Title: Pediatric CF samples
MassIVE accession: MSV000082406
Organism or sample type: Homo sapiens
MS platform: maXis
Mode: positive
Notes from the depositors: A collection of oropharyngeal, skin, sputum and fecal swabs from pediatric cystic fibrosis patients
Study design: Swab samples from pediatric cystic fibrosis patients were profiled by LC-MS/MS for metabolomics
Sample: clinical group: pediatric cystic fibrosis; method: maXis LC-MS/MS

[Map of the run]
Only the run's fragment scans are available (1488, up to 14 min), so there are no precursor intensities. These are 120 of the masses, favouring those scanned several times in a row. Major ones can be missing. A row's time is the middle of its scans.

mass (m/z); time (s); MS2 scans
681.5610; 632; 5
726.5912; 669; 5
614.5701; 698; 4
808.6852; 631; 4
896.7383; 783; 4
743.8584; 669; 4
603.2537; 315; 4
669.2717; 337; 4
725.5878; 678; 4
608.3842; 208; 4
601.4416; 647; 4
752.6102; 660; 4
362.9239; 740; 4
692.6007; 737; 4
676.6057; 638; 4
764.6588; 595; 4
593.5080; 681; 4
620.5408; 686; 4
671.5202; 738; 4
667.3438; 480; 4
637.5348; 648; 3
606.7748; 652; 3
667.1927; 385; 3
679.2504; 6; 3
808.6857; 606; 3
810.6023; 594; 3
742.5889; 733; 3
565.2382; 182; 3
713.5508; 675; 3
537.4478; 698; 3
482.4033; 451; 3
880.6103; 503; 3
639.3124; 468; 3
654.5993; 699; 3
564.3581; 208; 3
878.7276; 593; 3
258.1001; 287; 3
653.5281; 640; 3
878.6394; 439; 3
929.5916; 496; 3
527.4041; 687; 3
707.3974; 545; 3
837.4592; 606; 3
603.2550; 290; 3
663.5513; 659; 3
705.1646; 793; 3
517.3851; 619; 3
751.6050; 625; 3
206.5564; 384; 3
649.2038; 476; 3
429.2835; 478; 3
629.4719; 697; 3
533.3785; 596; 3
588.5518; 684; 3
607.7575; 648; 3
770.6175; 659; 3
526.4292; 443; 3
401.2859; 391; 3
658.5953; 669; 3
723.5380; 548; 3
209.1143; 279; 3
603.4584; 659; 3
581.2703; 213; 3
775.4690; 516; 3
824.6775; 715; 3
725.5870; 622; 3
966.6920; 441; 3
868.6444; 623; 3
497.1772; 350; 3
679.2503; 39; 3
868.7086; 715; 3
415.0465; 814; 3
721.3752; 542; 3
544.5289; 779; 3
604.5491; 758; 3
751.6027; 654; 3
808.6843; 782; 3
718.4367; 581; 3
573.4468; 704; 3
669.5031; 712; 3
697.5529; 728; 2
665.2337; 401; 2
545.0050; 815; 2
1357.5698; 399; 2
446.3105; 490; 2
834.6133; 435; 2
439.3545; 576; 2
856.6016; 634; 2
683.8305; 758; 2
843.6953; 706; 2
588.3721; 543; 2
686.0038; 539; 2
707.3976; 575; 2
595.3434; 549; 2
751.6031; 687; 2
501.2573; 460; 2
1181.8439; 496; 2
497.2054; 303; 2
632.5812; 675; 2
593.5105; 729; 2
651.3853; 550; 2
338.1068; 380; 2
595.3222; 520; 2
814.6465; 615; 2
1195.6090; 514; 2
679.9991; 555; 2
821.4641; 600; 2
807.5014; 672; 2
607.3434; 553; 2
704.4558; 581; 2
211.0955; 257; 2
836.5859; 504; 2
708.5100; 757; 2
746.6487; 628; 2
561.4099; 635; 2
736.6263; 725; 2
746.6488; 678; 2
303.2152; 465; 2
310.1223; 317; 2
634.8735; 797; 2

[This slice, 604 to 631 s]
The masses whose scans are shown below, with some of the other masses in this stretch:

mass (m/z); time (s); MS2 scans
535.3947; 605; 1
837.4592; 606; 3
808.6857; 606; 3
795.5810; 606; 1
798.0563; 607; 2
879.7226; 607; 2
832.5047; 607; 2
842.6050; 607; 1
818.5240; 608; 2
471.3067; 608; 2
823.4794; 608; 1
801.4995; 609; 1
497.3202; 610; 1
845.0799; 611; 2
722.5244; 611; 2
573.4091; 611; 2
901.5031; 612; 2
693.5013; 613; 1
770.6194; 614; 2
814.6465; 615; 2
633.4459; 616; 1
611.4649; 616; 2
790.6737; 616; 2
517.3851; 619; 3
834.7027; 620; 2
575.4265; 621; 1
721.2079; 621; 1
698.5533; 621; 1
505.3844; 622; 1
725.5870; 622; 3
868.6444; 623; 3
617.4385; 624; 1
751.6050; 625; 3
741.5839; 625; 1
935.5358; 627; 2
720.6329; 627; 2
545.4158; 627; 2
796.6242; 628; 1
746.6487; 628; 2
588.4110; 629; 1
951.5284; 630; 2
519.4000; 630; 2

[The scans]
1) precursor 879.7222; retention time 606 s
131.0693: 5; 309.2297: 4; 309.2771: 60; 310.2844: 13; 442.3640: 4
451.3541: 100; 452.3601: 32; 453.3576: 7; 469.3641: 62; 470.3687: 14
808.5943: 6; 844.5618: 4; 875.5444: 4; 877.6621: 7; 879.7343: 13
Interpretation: Tentative composition C58H96NaO4+. A better scan would help confirm this.
Assigned peaks:
131.0693 C6H11O3+

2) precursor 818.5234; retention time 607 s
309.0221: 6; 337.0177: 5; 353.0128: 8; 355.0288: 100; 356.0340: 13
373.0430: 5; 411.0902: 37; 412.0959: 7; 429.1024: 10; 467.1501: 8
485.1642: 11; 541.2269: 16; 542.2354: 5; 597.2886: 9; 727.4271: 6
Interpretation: Tentative composition C42H76NO14+. Another ion of the same compound would help confirm this.
Assigned peaks:
429.1024 C18H21O12+
411.0902 C18H19O11+
355.0288 C14H11O11+
353.0128 C14H9O11+
337.0177 C14H9O10+
309.0221 C13H9O9+

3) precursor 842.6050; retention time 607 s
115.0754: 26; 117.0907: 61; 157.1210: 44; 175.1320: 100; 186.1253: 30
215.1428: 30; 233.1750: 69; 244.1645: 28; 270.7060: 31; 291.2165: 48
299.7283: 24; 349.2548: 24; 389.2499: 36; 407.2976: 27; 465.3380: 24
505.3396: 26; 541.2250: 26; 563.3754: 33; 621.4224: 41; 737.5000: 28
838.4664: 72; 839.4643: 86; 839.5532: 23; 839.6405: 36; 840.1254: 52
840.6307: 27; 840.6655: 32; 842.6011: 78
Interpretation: Fragments with one fitting formula: 117.0907 C6H13O2+, 115.0754 C6H11O2+.

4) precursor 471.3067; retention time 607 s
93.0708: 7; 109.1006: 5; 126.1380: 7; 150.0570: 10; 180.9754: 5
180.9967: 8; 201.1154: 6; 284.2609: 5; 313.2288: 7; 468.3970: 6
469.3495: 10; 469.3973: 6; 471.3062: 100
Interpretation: The ion is C27H44NaO5+. Another ion of the same compound would help confirm this.

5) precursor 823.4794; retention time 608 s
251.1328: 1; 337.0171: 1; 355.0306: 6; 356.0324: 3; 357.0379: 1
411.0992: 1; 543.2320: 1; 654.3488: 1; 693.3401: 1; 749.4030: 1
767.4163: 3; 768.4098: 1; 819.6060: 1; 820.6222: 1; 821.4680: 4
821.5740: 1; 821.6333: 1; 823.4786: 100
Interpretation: Tentative composition C42H72NaO14+. A better scan would help confirm this.

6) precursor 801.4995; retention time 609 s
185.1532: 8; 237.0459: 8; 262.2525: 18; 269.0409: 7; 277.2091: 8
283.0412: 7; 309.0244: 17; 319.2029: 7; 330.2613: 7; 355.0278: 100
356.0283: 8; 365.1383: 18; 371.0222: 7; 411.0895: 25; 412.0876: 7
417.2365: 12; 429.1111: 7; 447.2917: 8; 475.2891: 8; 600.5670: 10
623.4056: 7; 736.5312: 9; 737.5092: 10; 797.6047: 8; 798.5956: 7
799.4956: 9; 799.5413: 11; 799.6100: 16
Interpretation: Tentative composition C42H73O14+. A better scan would help confirm this.
Assigned peaks:
475.2891 C24H43O9+
447.2917 C23H43O8+
411.0895 C18H19O11+
371.0222 C14H11O12+
365.1383 C22H21O5+
355.0278 C14H11O11+
309.0244 C13H9O9+
185.1532 C11H21O2+

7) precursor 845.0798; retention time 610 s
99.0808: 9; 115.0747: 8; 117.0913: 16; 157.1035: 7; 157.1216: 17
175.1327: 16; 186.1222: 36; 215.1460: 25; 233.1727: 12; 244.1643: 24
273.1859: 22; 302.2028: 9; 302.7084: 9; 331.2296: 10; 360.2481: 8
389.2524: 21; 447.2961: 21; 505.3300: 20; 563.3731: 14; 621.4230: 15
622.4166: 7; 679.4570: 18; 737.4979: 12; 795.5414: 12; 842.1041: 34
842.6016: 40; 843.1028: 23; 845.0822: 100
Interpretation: Fragments with one fitting formula: 117.0913 C6H13O2+, 99.0808 C6H11O+.

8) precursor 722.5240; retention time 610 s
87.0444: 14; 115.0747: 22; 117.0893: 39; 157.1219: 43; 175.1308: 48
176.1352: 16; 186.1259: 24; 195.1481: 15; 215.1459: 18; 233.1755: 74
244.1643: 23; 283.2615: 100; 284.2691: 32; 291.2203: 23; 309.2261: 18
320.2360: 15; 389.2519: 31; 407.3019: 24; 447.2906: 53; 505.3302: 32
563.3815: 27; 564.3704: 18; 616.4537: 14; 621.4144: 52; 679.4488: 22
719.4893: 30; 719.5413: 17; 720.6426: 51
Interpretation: Fragments with one fitting formula: 157.1219 C9H17O2+, 87.0444 C4H7O2+.

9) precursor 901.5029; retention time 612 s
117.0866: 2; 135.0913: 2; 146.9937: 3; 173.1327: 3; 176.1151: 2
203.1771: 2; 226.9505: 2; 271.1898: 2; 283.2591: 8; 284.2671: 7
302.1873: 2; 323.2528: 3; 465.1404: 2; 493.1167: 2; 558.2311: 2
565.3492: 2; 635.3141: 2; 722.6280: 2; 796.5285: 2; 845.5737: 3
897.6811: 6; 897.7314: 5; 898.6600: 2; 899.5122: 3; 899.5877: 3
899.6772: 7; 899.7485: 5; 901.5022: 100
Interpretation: Fragments with one fitting formula: 173.1327 C13H17+, 135.0913 C8H11N2+.

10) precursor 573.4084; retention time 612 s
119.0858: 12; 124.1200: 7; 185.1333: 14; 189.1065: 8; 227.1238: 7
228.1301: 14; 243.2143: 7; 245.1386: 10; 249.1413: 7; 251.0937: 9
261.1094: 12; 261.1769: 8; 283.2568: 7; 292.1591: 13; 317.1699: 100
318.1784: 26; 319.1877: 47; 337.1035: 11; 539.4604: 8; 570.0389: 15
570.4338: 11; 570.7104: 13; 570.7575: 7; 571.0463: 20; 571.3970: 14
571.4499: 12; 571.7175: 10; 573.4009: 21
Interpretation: Tentative composition C33H58NaO6+. A better scan would help confirm this.
Assigned peaks:
319.1877 C17H28NaO4+
318.1784 C17H27NaO4+•
317.1699 C17H26NaO4+
261.1094 C13H18NaO4+
245.1386 C12H21O5+
227.1238 C10H20NaO4+
119.0858 C9H11+

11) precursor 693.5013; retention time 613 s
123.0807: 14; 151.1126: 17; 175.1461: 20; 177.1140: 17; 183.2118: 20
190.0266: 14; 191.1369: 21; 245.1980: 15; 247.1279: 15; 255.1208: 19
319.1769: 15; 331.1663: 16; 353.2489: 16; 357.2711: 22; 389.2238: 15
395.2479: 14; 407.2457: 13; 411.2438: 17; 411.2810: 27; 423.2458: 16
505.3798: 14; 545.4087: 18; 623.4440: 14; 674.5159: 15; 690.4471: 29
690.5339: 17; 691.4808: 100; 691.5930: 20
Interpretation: Fragments with one fitting formula: 123.0807 C8H11O+.

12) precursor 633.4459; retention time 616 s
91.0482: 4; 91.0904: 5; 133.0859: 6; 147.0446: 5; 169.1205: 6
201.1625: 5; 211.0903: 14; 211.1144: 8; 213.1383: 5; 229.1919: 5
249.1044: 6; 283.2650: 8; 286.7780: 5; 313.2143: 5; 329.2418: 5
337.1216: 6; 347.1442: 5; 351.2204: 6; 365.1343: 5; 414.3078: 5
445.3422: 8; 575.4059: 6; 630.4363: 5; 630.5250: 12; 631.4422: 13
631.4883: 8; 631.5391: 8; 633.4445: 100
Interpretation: Tentative composition C39H62NaO5+. Another ion of the same compound would help confirm this.

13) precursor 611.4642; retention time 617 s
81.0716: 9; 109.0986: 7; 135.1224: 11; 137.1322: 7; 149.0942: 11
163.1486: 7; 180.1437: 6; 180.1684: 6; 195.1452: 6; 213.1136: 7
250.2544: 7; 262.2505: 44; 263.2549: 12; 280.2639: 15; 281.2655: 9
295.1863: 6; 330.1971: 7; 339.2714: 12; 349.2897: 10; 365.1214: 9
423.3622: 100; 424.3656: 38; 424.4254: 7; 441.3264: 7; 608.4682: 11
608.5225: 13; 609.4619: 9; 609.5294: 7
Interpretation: Tentative composition C39H63O5+. A better scan would help confirm this. Some main peaks are unassigned, so the spectrum may be mixed.

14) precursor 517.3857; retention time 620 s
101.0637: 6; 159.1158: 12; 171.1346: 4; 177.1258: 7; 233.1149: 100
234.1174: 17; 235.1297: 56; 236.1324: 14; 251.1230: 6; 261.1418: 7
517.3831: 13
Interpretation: Tentative composition C30H54NaO5+.
Assigned peaks:
517.3831 C30H54NaO5+ precursor
235.1297 C12H20NaO3+
233.1149 C12H18NaO3+
159.1158 C12H15+

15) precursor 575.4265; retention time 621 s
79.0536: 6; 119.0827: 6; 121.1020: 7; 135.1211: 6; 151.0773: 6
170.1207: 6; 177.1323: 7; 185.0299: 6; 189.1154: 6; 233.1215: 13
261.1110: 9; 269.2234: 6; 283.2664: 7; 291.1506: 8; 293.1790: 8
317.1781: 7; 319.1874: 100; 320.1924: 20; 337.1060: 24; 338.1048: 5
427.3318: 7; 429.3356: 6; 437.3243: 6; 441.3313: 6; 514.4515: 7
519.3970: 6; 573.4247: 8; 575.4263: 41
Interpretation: Tentative composition C35H59O6+. A better scan would help confirm this.

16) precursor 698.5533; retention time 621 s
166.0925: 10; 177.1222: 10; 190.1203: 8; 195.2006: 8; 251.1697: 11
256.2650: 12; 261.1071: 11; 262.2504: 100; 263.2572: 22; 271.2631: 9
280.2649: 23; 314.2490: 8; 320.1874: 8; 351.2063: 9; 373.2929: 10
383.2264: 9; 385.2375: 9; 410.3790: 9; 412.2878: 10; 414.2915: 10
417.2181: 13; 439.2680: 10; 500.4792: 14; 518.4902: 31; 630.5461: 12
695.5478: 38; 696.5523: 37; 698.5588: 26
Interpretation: Tentative composition C40H76NO8+.

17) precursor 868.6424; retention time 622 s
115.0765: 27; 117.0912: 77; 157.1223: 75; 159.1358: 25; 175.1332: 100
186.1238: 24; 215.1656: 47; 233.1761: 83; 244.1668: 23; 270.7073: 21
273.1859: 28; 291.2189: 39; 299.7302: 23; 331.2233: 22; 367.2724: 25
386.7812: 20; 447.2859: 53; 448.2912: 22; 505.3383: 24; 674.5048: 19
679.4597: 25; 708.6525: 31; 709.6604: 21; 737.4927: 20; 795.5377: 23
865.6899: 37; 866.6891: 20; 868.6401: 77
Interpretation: Fragments with one fitting formula: 157.1223 C9H17O2+, 117.0912 C6H13O2+.

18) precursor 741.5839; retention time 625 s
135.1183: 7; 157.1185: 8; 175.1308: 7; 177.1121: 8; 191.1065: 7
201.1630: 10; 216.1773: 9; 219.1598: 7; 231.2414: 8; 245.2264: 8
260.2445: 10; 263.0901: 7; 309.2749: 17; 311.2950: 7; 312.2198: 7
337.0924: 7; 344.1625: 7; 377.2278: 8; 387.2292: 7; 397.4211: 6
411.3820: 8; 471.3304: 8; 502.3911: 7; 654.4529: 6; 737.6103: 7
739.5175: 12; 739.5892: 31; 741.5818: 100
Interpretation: Tentative composition C40H83N2NaO6P+. Another ion of the same compound would help confirm this.

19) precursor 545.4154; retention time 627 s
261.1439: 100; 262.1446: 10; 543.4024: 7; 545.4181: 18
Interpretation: Tentative composition C32H58NaO5+. A better scan would help confirm this.

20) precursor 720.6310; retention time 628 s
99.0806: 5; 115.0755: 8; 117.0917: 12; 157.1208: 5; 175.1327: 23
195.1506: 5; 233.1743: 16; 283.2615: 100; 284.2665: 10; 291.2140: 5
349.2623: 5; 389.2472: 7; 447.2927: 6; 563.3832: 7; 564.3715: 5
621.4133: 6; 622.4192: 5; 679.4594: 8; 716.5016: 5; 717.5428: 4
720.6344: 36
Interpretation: Tentative formulas, best first: C41H86NO8+ 0.51. Under C41H86NO8+: assigned ions: 283.2615 C18H35O2+, 233.1743 C12H25O4+, 175.1327 C9H19O3+, 115.0755 C6H11O2+, 99.0806 C6H11O+.

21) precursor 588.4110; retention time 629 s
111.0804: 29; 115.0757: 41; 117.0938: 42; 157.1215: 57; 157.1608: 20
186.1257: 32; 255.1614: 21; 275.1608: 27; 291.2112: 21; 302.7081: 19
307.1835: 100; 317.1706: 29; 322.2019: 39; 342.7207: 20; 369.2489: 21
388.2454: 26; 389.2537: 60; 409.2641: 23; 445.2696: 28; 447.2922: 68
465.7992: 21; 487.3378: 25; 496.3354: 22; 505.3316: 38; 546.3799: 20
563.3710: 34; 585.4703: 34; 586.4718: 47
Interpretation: Fragments with one fitting formula: 115.0757 C6H11O2+, 111.0804 C7H11O+.

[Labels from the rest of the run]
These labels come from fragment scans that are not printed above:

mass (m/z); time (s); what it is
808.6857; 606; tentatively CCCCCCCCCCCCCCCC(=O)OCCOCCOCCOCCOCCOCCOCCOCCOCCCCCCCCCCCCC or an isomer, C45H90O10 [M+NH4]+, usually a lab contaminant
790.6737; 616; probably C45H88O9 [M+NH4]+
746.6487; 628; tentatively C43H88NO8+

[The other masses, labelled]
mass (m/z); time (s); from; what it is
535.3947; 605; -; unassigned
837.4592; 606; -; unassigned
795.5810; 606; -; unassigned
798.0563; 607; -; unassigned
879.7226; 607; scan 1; tentatively C58H96NaO4+
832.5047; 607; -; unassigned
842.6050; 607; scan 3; unassigned
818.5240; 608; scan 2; tentatively C42H76NO14+
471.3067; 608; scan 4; probably C27H44NaO5+
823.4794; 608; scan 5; tentatively C42H72NaO14+
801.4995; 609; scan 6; tentatively C42H73O14+
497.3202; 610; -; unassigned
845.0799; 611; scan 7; unassigned
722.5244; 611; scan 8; unassigned
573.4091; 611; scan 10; tentatively C33H58NaO6+
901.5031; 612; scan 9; unassigned
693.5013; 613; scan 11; unassigned
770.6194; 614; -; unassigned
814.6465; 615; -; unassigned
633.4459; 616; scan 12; tentatively C39H62NaO5+
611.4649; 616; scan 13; tentatively C39H63O5+ (the spectrum may be mixed)
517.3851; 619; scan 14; tentatively C30H54NaO5+
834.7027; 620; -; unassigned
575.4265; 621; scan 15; tentatively C35H59O6+
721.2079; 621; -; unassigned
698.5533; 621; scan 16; tentatively C40H76NO8+
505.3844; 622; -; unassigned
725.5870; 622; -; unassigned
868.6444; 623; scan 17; unassigned
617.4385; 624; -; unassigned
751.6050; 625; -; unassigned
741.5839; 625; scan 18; tentatively C40H83N2NaO6P+
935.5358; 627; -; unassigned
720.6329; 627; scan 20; unassigned
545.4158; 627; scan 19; tentatively C32H58NaO5+
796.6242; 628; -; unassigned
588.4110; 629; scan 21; unassigned
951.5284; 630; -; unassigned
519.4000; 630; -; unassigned